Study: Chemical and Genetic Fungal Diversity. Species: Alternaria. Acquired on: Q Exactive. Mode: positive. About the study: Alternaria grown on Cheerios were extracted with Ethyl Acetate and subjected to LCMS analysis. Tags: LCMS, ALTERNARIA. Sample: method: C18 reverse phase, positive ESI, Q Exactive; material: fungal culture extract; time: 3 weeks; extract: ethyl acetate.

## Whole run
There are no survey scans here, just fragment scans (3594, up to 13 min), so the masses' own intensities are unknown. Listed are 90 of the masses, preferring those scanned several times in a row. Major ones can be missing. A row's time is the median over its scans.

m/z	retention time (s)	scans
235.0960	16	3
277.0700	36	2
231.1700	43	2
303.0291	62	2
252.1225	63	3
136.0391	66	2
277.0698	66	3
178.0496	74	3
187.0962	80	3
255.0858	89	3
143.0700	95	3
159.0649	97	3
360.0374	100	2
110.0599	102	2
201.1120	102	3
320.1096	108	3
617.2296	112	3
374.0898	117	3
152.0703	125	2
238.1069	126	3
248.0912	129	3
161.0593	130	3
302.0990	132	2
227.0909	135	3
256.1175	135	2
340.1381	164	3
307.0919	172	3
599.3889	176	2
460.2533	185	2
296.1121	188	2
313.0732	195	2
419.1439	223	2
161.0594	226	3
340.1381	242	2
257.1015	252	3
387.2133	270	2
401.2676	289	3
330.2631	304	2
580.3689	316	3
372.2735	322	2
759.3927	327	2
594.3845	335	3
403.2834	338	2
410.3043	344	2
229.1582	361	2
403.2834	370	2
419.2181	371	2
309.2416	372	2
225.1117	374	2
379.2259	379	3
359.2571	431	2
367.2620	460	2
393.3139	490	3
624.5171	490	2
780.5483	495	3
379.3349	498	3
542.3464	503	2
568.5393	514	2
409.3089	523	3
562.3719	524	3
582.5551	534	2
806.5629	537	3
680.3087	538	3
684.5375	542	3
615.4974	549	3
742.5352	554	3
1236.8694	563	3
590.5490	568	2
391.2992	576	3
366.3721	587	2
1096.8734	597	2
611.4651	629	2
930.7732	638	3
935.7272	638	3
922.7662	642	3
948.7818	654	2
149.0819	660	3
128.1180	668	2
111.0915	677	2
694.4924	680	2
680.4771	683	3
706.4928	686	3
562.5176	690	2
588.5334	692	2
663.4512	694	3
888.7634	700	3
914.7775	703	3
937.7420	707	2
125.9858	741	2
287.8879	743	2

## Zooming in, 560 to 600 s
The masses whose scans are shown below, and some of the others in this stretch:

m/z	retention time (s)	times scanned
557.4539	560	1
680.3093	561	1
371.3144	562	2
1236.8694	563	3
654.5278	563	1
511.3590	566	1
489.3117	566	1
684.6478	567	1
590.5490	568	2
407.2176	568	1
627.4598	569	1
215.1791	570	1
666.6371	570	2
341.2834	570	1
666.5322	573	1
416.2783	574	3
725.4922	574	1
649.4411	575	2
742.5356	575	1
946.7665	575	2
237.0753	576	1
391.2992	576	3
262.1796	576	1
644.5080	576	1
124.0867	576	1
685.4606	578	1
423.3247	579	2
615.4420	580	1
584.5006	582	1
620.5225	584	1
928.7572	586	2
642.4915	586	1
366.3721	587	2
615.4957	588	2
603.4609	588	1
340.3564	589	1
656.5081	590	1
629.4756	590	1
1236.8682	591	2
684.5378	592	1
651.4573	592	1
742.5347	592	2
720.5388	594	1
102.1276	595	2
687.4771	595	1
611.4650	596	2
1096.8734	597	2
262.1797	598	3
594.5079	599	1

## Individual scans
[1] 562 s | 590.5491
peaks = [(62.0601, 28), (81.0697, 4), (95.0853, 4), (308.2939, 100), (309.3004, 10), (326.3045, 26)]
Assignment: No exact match. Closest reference: Cer 36:2;O2 ([M+H-H2O]+ 546.5245), shifted by +44.0262 (+C2H4O). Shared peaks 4, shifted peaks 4. Ion formula C38H72NO3+. Treat the relationship as a lead only.
Peak assignments:
- 81.0697 = C6H9+
- 95.0853 = C7H11+
- 308.2939 = C20H38NO+
- 326.3045 = C20H40NO2+

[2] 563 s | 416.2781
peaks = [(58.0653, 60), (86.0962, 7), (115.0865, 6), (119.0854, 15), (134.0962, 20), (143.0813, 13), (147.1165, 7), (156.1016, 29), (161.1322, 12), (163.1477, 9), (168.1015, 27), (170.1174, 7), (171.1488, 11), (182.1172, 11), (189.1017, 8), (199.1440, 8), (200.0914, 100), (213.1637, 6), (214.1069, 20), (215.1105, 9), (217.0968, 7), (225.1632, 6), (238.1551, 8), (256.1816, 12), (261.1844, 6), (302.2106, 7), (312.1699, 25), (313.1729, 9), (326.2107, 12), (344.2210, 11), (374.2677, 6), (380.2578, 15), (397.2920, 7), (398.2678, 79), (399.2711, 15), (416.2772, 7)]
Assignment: Ion C25H38NO4+, likely [M+H]+ of C25H37NO4; structure open.
Peak assignments:
- 58.0653 = C3H8N+
- 86.0962 = C5H12N+
- 119.0854 = C9H11+
- 134.0962 = C9H12N+
- 147.1165 = C11H15+
- 156.1016 = C8H14NO2+
- 161.1322 = C12H17+
- 163.1477 = C12H19+
- 168.1015 = C9H14NO2+
- 170.1174 = C9H16NO2+
- 182.1172 = C10H16NO2+
- 200.0914 = C9H14NO4+
- 213.1637 = C16H21+
- 214.1069 = C10H16NO4+
- 225.1632 = C17H21+ (loss of C8H17NO4)
- 256.1816 = C18H24O+•
- 261.1844 = C17H25O2+ (loss of C8H13NO2)
- 302.2106 = C19H28NO2+ (loss of C6H10O2)
- 326.2107 = C21H28NO2+ (loss of C4H10O2)
- 344.2210 = C21H30NO3+ (loss of C4H8O)
- 374.2677 = C23H36NO3+ (loss of C2H2O)
- 380.2578 = C25H34NO2+ (loss of 2 H2O)
- 398.2678 = C25H36NO3+ (loss of H2O)
- 416.2772 = C25H38NO4+ (precursor)
Possible structures for C25H37NO4 [M+H]+ (probability):
- CC1CC(C)C2C(C=CC(C3(C)OC3C)C2C(=O)C2=C(O)C(C(C)C)N(C)C2=O)C1: 0.27
- not listed: 0.73

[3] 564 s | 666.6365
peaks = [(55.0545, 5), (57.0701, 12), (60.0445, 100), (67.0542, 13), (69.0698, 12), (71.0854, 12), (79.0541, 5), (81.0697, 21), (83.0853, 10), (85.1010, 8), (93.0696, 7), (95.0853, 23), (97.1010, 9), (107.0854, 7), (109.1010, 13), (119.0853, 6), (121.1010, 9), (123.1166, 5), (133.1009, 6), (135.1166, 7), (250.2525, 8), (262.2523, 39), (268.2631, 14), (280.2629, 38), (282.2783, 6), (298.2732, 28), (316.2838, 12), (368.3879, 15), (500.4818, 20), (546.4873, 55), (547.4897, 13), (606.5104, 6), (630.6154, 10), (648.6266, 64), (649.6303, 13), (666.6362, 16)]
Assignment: Ion C42H84NO4+, likely [M+H]+ of C42H83NO4; structure open.
Peak assignments:
- 55.0545 = C4H7+
- 57.0701 = C4H9+
- 60.0445 = C2H6NO+
- 67.0542 = C5H7+
- 69.0698 = C5H9+
- 71.0854 = C5H11+
- 79.0541 = C6H7+
- 81.0697 = C6H9+
- 83.0853 = C6H11+
- 85.1010 = C6H13+
- 93.0696 = C7H9+
- 95.0853 = C7H11+
- 97.1010 = C7H13+
- 107.0854 = C8H11+
- 109.1010 = C8H13+
- 119.0853 = C9H11+
- 121.1010 = C9H13+
- 123.1166 = C9H15+
- 133.1009 = C10H13+
- 135.1166 = C10H15+
- 250.2525 = C17H32N+
- 262.2523 = C18H32N+
- 268.2631 = C17H34NO+
- 280.2629 = C18H34NO+
- 282.2783 = C18H36NO+
- 298.2732 = C18H36NO2+
- 316.2838 = C18H38NO3+
- 368.3879 = C24H50NO+
- 630.6154 = C42H80NO2+ (loss of 2 H2O)
- 648.6266 = C42H82NO3+ (loss of H2O)
- 666.6362 = C42H84NO4+ (precursor)

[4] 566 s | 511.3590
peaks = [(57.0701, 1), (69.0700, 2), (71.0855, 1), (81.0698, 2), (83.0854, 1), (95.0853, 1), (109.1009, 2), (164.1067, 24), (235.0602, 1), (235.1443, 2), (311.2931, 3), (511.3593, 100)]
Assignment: Best ion formula, uncertain: C27H52NaO7+. This ion alone may not settle the call.

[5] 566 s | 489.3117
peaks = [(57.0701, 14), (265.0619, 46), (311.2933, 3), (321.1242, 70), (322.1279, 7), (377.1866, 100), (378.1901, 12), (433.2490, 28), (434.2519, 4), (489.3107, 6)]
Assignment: Ion C29H46O4P+, likely [M+H]+ of C29H45O4P; structure open.
Peak assignments:
- 57.0701 = C4H9+
- 265.0619 = C13H14O4P+
- 321.1242 = C17H22O4P+ (loss of C12H24)
- 377.1866 = C21H30O4P+ (loss of C8H16)
- 433.2490 = C25H38O4P+ (loss of C4H8)
- 489.3107 = C29H46O4P+ (precursor)

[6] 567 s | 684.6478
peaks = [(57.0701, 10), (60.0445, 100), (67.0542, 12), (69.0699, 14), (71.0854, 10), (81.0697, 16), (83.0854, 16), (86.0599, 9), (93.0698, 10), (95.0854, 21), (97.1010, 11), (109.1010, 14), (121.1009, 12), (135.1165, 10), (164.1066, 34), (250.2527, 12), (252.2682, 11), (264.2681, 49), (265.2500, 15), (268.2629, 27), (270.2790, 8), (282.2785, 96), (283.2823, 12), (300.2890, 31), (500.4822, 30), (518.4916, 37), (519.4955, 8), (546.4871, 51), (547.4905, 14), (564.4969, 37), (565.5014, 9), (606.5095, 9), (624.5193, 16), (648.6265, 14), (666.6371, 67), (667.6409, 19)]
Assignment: Ion C42H86NO5+, likely [M+H]+ of C42H85NO5; structure open.
Peak assignments:
- 57.0701 = C4H9+
- 60.0445 = C2H6NO+
- 67.0542 = C5H7+
- 69.0699 = C5H9+
- 71.0854 = C5H11+
- 81.0697 = C6H9+
- 83.0854 = C6H11+
- 86.0599 = C4H8NO+
- 93.0698 = C7H9+
- 95.0854 = C7H11+
- 97.1010 = C7H13+
- 109.1010 = C8H13+
- 121.1009 = C9H13+
- 135.1165 = C10H15+
- 164.1066 = C10H14NO+
- 250.2527 = C17H32N+
- 252.2682 = C17H34N+
- 264.2681 = C18H34N+
- 268.2629 = C17H34NO+
- 270.2790 = C17H36NO+
- 282.2785 = C18H36NO+
- 300.2890 = C18H38NO2+
- 648.6265 = C42H82NO3+ (loss of 2 H2O)
- 666.6371 = C42H84NO4+ (loss of H2O)

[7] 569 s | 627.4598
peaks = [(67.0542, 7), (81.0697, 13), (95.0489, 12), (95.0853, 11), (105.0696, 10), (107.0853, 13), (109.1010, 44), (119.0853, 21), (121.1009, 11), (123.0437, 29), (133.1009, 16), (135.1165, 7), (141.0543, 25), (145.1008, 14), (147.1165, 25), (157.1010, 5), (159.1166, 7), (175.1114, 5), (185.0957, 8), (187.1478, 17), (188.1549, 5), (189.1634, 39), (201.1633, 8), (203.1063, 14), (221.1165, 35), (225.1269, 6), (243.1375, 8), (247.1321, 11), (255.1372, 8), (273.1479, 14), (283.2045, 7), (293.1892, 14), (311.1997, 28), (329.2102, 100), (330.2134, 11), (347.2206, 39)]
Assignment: Best ion formula, uncertain: C39H63O6+.
Peak assignments:
- 67.0542 = C5H7+
- 81.0697 = C6H9+
- 95.0489 = C6H7O+
- 95.0853 = C7H11+
- 105.0696 = C8H9+
- 107.0853 = C8H11+
- 109.1010 = C8H13+
- 119.0853 = C9H11+
- 121.1009 = C9H13+
- 123.0437 = C7H7O2+
- 133.1009 = C10H13+
- 135.1165 = C10H15+
- 141.0543 = C7H9O3+
- 145.1008 = C11H13+
- 147.1165 = C11H15+
- 157.1010 = C12H13+
- 159.1166 = C12H15+
- 175.1114 = C12H15O+
- 185.0957 = C13H13O+
- 187.1478 = C14H19+
- 189.1634 = C14H21+
- 201.1633 = C15H21+
- 203.1063 = C13H15O2+
- 221.1165 = C13H17O3+
- 225.1269 = C16H17O+
- 243.1375 = C16H19O2+
- 247.1321 = C15H19O3+
- 255.1372 = C17H19O2+
- 273.1479 = C17H21O3+
- 283.2045 = C20H27O+
- 293.1892 = C21H25O+
- 311.1997 = C21H27O2+
- 329.2102 = C21H29O3+
- 347.2206 = C21H31O4+

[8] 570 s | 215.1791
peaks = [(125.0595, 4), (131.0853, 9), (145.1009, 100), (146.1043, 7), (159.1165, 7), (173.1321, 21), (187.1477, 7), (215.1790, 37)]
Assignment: The ion is C16H23+.
Peak assignments:
- 131.0853 = C10H11+ (loss of C6H12)
- 145.1009 = C11H13+ (loss of C5H10)
- 159.1165 = C12H15+ (loss of C4H8)
- 173.1321 = C13H17+ (loss of C3H6)
- 187.1477 = C14H19+ (loss of C2H4)
- 215.1790 = C16H23+ (precursor)

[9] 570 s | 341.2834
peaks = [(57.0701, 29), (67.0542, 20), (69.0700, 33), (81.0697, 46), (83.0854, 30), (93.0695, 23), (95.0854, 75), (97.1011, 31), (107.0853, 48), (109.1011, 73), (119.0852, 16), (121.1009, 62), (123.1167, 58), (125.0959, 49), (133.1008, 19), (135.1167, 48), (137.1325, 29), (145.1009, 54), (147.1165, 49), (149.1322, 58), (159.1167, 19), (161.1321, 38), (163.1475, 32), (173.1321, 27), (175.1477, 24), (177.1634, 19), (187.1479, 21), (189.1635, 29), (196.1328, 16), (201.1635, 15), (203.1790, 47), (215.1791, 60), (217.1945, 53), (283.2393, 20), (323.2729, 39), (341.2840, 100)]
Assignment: The ion is C24H37O+.
Peak assignments:
- 57.0701 = C4H9+
- 67.0542 = C5H7+
- 69.0700 = C5H9+
- 81.0697 = C6H9+
- 83.0854 = C6H11+
- 93.0695 = C7H9+
- 95.0854 = C7H11+
- 97.1011 = C7H13+
- 107.0853 = C8H11+
- 109.1011 = C8H13+
- 119.0852 = C9H11+
- 121.1009 = C9H13+
- 123.1167 = C9H15+
- 125.0959 = C8H13O+
- 133.1008 = C10H13+
- 135.1167 = C10H15+
- 137.1325 = C10H17+
- 145.1009 = C11H13+ (loss of C13H24O)
- 147.1165 = C11H15+ (loss of C13H22O)
- 149.1322 = C11H17+ (loss of C13H20O)
- 159.1167 = C12H15+ (loss of C12H22O)
- 161.1321 = C12H17+ (loss of C12H20O)
- 163.1475 = C12H19+ (loss of C12H18O)
- 173.1321 = C13H17+ (loss of C11H20O)
- 175.1477 = C13H19+ (loss of C11H18O)
- 177.1634 = C13H21+ (loss of C11H16O)
- 187.1479 = C14H19+ (loss of C10H18O)
- 189.1635 = C14H21+ (loss of C10H16O)
- 201.1635 = C15H21+ (loss of C9H16O)
- 203.1790 = C15H23+ (loss of C9H14O)
- 215.1791 = C16H23+ (loss of C8H14O)
- 217.1945 = C16H25+ (loss of C8H12O)
- 323.2729 = C24H35+ (loss of H2O)
- 341.2840 = C24H37O+ (precursor)

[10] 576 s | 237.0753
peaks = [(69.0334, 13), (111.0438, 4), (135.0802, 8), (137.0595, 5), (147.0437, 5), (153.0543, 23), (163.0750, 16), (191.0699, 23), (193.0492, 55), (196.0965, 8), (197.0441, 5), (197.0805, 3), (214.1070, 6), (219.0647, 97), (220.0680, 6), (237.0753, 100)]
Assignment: [M+H]+ of C12H12O5; a weak lead is Radicinin, CC=Cc1cc2c(c(=O)o1)C(=O)C(O)C(C)O2 or something close to it.
Peak assignments:
- 69.0334 = C4H5O+ (loss of C8H8O4)
- 111.0438 = C6H7O2+ (loss of C6H6O3)
- 135.0802 = C9H11O+ (loss of C3H2O4)
- 137.0595 = C8H9O2+ (loss of C4H4O3)
- 147.0437 = C9H7O2+ (loss of C3H6O3)
- 153.0543 = C8H9O3+ (loss of C4H4O2)
- 163.0750 = C10H11O2+ (loss of C2H2O3)
- 191.0699 = C11H11O3+ (loss of CH2O2)
- 193.0492 = C10H9O4+ (loss of C2H4O)
- 197.0441 = C9H9O5+ (loss of C3H4)
- 219.0647 = C12H11O4+ (loss of H2O)
- 237.0753 = C12H13O5+ (precursor)
Possible structures for C12H12O5 [M+H]+ (probability):
- Radicinin, CC=Cc1cc2c(c(=O)o1)C(=O)C(O)C(C)O2: 0.34
- CC=Cc1cc2c(c(=O)o1)C(=O)C(O)(CC)O2: 0.12
- not listed: 0.54

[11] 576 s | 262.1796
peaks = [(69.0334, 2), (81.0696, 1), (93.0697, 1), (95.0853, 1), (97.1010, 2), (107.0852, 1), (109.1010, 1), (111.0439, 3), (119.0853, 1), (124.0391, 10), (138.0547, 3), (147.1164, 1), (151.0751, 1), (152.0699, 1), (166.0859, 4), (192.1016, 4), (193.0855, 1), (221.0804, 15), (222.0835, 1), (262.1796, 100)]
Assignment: Ion C16H24NO2+, likely [M+H]+ of C16H23NO2; structure open.
Peak assignments:
- 69.0334 = C4H5O+ (loss of C12H19NO)
- 81.0696 = C6H9+ (loss of C10H15NO2)
- 95.0853 = C7H11+ (loss of C9H13NO2)
- 97.1010 = C7H13+ (loss of C9H11NO2)
- 107.0852 = C8H11+ (loss of C8H13NO2)
- 109.1010 = C8H13+ (loss of C8H11NO2)
- 111.0439 = C6H7O2+ (loss of C10H17N)
- 124.0391 = C6H6NO2+ (loss of C10H18)
- 138.0547 = C7H8NO2+ (loss of C9H16)
- 147.1164 = C11H15+ (loss of C5H9NO2)
- 151.0751 = C9H11O2+ (loss of C7H13N)
- 152.0699 = C8H10NO2+ (loss of C8H14)
- 166.0859 = C9H12NO2+ (loss of C7H12)
- 192.1016 = C11H14NO2+ (loss of C5H10)
- 262.1796 = C16H24NO2+ (precursor)
Possible structures for C16H23NO2 [M+H]+ (probability):
- C=CC1(C)CC(C)CC(C)C1c1c(O)cc[nH]c1=O: 0.16
- deoxy-PF1140, CC1CC(C)C2c3c(ccnc3O)OC(C)C2(C)C1: 0.16
- Hypocrellutin C, CC1CC(C)C2c3c(O)ccnc3OC(C)(C1)C2C: 0.04
- CCC1CC(CC)C2C3CC(c4c(O)[nH]c(O)c43)C12: 0.04
- not listed: 0.60

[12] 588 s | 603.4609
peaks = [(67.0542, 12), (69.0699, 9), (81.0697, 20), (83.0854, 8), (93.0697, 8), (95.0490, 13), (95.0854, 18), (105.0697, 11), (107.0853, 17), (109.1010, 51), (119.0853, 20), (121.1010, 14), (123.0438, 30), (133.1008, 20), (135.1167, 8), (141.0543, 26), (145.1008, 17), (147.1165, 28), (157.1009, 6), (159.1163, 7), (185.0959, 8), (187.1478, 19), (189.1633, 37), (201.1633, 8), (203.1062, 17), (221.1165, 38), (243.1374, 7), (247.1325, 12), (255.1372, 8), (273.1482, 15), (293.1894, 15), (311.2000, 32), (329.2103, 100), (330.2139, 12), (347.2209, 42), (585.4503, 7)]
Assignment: Ion C37H63O6+, likely [M+H]+ of C37H62O6; structure open.
Peak assignments:
- 67.0542 = C5H7+
- 69.0699 = C5H9+
- 81.0697 = C6H9+
- 83.0854 = C6H11+
- 93.0697 = C7H9+
- 95.0490 = C6H7O+
- 95.0854 = C7H11+
- 105.0697 = C8H9+
- 107.0853 = C8H11+
- 109.1010 = C8H13+
- 119.0853 = C9H11+
- 121.1010 = C9H13+
- 123.0438 = C7H7O2+
- 133.1008 = C10H13+
- 135.1167 = C10H15+
- 141.0543 = C7H9O3+
- 145.1008 = C11H13+
- 147.1165 = C11H15+
- 157.1009 = C12H13+
- 159.1163 = C12H15+
- 185.0959 = C13H13O+
- 187.1478 = C14H19+
- 189.1633 = C14H21+
- 201.1633 = C15H21+
- 203.1062 = C13H15O2+
- 221.1165 = C13H17O3+
- 243.1374 = C16H19O2+
- 247.1325 = C15H19O3+
- 255.1372 = C17H19O2+
- 273.1482 = C17H21O3+
- 293.1894 = C21H25O+
- 311.2000 = C21H27O2+
- 329.2103 = C21H29O3+
- 347.2209 = C21H31O4+
- 585.4503 = C37H61O5+ (loss of H2O)

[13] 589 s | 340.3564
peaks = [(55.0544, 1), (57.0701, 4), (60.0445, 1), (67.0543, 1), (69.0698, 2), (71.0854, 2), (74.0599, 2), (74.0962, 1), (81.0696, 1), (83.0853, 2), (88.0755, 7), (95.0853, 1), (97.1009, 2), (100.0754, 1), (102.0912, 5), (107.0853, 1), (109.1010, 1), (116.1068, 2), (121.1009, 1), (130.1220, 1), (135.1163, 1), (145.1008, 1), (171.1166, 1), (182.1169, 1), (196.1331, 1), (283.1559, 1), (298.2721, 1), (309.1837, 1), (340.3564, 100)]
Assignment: Ion C22H46NO+, likely [M+H]+ of C22H45NO; structure open.
Peak assignments:
- 55.0544 = C4H7+
- 57.0701 = C4H9+
- 60.0445 = C2H6NO+
- 67.0543 = C5H7+
- 69.0698 = C5H9+
- 71.0854 = C5H11+
- 74.0599 = C3H8NO+
- 74.0962 = C4H12N+
- 81.0696 = C6H9+
- 83.0853 = C6H11+
- 88.0755 = C4H10NO+
- 95.0853 = C7H11+
- 97.1009 = C7H13+
- 100.0754 = C5H10NO+
- 102.0912 = C5H12NO+
- 107.0853 = C8H11+
- 109.1010 = C8H13+
- 116.1068 = C6H14NO+
- 121.1009 = C9H13+
- 130.1220 = C7H16NO+
- 135.1163 = C10H15+
- 340.3564 = C22H46NO+ (precursor)
Possible structures for C22H45NO [M+H]+ (probability):
- Docosanamide, CCCCCCCCCCCCCCCCCCCCCC(N)=O: 0.44
- not listed: 0.56

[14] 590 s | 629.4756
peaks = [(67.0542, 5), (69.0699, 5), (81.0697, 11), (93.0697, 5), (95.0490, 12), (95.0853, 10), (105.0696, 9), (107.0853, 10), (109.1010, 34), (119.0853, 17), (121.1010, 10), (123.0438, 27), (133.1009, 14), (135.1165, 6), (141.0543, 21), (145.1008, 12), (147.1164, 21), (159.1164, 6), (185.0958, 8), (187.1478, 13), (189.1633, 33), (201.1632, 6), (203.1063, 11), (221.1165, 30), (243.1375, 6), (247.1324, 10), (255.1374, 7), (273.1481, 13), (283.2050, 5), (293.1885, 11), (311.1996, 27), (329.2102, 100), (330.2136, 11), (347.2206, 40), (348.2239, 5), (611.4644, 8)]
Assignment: The ion is C39H65O6+.
Peak assignments:
- 67.0542 = C5H7+
- 69.0699 = C5H9+
- 81.0697 = C6H9+
- 93.0697 = C7H9+
- 95.0490 = C6H7O+
- 95.0853 = C7H11+
- 105.0696 = C8H9+
- 107.0853 = C8H11+
- 109.1010 = C8H13+
- 119.0853 = C9H11+
- 121.1010 = C9H13+
- 123.0438 = C7H7O2+
- 133.1009 = C10H13+
- 135.1165 = C10H15+
- 141.0543 = C7H9O3+
- 145.1008 = C11H13+
- 147.1164 = C11H15+
- 159.1164 = C12H15+
- 185.0958 = C13H13O+
- 187.1478 = C14H19+
- 189.1633 = C14H21+
- 201.1632 = C15H21+
- 203.1063 = C13H15O2+
- 221.1165 = C13H17O3+
- 243.1375 = C16H19O2+
- 247.1324 = C15H19O3+
- 255.1374 = C17H19O2+
- 273.1481 = C17H21O3+
- 283.2050 = C20H27O+
- 293.1885 = C21H25O+
- 311.1996 = C21H27O2+
- 329.2102 = C21H29O3+
- 347.2206 = C21H31O4+
- 611.4644 = C39H63O5+ (loss of H2O)

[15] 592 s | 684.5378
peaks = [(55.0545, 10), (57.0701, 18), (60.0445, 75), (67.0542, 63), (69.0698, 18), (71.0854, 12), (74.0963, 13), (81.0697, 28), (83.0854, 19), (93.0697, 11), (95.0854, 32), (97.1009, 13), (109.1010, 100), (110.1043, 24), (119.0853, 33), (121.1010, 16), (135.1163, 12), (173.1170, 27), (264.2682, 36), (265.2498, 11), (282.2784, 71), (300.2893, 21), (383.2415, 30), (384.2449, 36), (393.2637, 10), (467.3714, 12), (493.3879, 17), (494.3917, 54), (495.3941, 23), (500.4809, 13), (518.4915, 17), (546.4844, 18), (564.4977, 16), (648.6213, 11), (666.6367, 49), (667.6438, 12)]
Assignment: [M+H]+ of HexCer 18:1;O2/15:1, C39H73NO8 (rule-based lipid annotation). Double-bond positions are not determined.
Peak assignments:
- 55.0545 = C4H7+
- 57.0701 = C4H9+
- 60.0445 = C2H6NO+
- 67.0542 = C5H7+
- 69.0698 = C5H9+
- 71.0854 = C5H11+
- 74.0963 = C4H12N+
- 81.0697 = C6H9+
- 83.0854 = C6H11+
- 93.0697 = C7H9+
- 95.0854 = C7H11+
- 97.1009 = C7H13+
- 109.1010 = C8H13+
- 119.0853 = C9H11+
- 121.1010 = C9H13+
- 135.1163 = C10H15+
- 173.1170 = C9H17O3+
- 264.2682 = C18H34N+
- 282.2784 = C18H36NO+
- 300.2893 = C18H38NO2+
- 383.2415 = C21H35O6+
- 467.3714 = C28H51O5+
- 493.3879 = C30H53O5+ (loss of C9H21NO3)
- 500.4809 = C34H62NO+ (loss of C5H12O7)
- 518.4915 = C34H64NO2+ (loss of C5H10O6)
- 564.4977 = C35H66NO4+ (loss of C4H8O4)

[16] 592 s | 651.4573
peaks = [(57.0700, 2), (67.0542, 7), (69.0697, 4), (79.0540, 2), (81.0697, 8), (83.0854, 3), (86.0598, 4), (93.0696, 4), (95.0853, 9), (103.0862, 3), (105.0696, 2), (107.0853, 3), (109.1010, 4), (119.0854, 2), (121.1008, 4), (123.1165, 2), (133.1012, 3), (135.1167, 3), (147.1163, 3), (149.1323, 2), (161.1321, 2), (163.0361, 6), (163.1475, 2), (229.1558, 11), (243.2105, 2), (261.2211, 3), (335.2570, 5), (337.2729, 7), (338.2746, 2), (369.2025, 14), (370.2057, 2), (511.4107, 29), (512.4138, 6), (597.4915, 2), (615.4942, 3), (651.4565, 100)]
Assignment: Best ion formula, uncertain: C39H64NaO6+. This ion alone may not settle the call.
Peak assignments:
- 57.0700 = C4H9+
- 67.0542 = C5H7+
- 69.0697 = C5H9+
- 79.0540 = C6H7+
- 81.0697 = C6H9+
- 83.0854 = C6H11+
- 93.0696 = C7H9+
- 95.0853 = C7H11+
- 105.0696 = C8H9+
- 107.0853 = C8H11+
- 109.1010 = C8H13+
- 119.0854 = C9H11+
- 121.1008 = C9H13+
- 123.1165 = C9H15+
- 133.1012 = C10H13+
- 135.1167 = C10H15+
- 147.1163 = C11H15+
- 149.1323 = C11H17+
- 161.1321 = C12H17+
- 163.0361 = C7H8NaO3+
- 163.1475 = C12H19+
- 229.1558 = C14H22NaO+
- 243.2105 = C18H27+
- 261.2211 = C18H29O+
- 335.2570 = C21H35O3+
- 337.2729 = C21H37O3+
- 369.2025 = C21H30NaO4+
- 511.4107 = C32H56NaO3+ (loss of C7H8O3)
- 651.4565 = C39H64NaO6+ (precursor)

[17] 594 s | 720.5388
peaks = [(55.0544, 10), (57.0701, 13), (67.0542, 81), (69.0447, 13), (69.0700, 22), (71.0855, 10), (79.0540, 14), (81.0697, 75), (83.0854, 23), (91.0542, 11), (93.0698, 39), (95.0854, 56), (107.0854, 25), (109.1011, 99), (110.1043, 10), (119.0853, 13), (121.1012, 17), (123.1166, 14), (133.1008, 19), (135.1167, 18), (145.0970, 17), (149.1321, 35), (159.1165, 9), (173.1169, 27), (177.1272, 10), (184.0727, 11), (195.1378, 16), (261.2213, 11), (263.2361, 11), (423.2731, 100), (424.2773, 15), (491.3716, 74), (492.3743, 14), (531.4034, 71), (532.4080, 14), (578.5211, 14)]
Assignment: Ion C42H74NO8+, likely [M+NH4]+ of C42H70O8; structure open.
Peak assignments:
- 55.0544 = C4H7+
- 57.0701 = C4H9+
- 67.0542 = C5H7+
- 69.0700 = C5H9+
- 71.0855 = C5H11+
- 79.0540 = C6H7+
- 81.0697 = C6H9+
- 83.0854 = C6H11+
- 91.0542 = C7H7+
- 93.0698 = C7H9+
- 95.0854 = C7H11+
- 107.0854 = C8H11+
- 109.1011 = C8H13+
- 119.0853 = C9H11+
- 121.1012 = C9H13+
- 123.1166 = C9H15+
- 133.1008 = C10H13+
- 135.1167 = C10H15+
- 149.1321 = C11H17+
- 159.1165 = C12H15+
- 173.1169 = C9H17O3+
- 177.1272 = C12H17O+
- 195.1378 = C12H19O2+
- 261.2213 = C18H29O+
- 263.2361 = C18H31O+
- 423.2731 = C24H39O6+
- 491.3716 = C30H51O5+
- 531.4034 = C33H55O5+ (loss of C9H19NO3)

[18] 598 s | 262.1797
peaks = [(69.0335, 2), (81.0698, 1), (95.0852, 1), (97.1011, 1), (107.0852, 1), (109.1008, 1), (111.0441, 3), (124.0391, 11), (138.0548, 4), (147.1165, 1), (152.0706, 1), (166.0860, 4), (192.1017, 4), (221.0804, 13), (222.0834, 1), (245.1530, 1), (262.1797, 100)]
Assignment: Ion C16H24NO2+, likely [M+H]+ of C16H23NO2; structure open.
Peak assignments:
- 69.0335 = C4H5O+ (loss of C12H19NO)
- 81.0698 = C6H9+ (loss of C10H15NO2)
- 95.0852 = C7H11+ (loss of C9H13NO2)
- 97.1011 = C7H13+ (loss of C9H11NO2)
- 107.0852 = C8H11+ (loss of C8H13NO2)
- 109.1008 = C8H13+ (loss of C8H11NO2)
- 111.0441 = C6H7O2+ (loss of C10H17N)
- 124.0391 = C6H6NO2+ (loss of C10H18)
- 138.0548 = C7H8NO2+ (loss of C9H16)
- 147.1165 = C11H15+ (loss of C5H9NO2)
- 152.0706 = C8H10NO2+ (loss of C8H14)
- 166.0860 = C9H12NO2+ (loss of C7H12)
- 192.1017 = C11H14NO2+ (loss of C5H10)
- 245.1530 = C16H21O2+ (loss of NH3)
- 262.1797 = C16H24NO2+ (precursor)
Possible structures for C16H23NO2 [M+H]+ (probability):
- C=CC1(C)CC(C)CC(C)C1c1c(O)cc[nH]c1=O: 0.16
- deoxy-PF1140, CC1CC(C)C2c3c(ccnc3O)OC(C)C2(C)C1: 0.16
- Hypocrellutin C, CC1CC(C)C2c3c(O)ccnc3OC(C)(C1)C2C: 0.04
- CCC1CC(CC)C2C3CC(c4c(O)[nH]c(O)c43)C12: 0.04
- not listed: 0.60

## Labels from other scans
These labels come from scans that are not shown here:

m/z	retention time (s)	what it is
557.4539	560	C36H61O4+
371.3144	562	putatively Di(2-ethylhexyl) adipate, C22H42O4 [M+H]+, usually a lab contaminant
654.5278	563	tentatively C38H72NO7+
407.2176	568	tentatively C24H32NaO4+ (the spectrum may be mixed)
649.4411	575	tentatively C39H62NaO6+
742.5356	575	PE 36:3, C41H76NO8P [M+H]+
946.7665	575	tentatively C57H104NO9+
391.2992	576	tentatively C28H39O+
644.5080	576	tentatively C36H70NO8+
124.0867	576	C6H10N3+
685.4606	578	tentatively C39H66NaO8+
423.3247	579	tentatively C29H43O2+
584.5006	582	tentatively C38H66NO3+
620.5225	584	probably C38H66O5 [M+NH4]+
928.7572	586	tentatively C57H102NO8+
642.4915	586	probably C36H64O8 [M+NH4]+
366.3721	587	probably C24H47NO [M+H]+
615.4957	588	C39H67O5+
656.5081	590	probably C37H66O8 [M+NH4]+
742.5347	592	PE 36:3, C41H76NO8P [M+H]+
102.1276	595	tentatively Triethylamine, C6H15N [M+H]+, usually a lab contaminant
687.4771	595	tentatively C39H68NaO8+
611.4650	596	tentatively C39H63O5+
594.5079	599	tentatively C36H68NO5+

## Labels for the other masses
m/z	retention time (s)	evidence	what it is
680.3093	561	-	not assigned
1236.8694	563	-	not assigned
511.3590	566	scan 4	tentatively C27H52NaO7+
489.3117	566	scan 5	probably C29H45O4P [M+H]+
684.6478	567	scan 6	probably C42H85NO5 [M+H]+
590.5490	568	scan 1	C38H72NO3+
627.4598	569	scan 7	tentatively C39H63O6+
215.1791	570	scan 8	C16H23+
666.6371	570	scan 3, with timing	probably [M+H-H2O]+ of the molecule that gives 684.6478 (C42H85NO5)
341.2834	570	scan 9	C24H37O+
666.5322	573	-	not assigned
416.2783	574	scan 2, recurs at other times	probably C25H37NO4 [M+H]+ (perhaps background, or a peak's tail)
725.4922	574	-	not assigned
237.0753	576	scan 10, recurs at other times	tentatively Radicinin or an isomer, C12H12O5 [M+H]+ (perhaps background, or a peak's tail)
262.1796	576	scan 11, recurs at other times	probably C16H23NO2 [M+H]+ (perhaps background, or a peak's tail)
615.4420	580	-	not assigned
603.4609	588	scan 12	probably C37H62O6 [M+H]+
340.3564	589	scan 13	probably C22H45NO [M+H]+
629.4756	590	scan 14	C39H65O6+
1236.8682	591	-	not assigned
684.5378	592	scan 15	HexCer 18:1;O2/15:1, C39H73NO8 [M+H]+
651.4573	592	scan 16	tentatively C39H64NaO6+
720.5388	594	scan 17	probably C42H70O8 [M+NH4]+
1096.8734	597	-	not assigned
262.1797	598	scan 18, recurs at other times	probably C16H23NO2 [M+H]+ (perhaps background, or a peak's tail)

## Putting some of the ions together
- At 567 s, 2 masses probably come from one molecule, C42H85NO5: 684.6478 [M+H]+ and 666.6371 [M+H-H2O]+.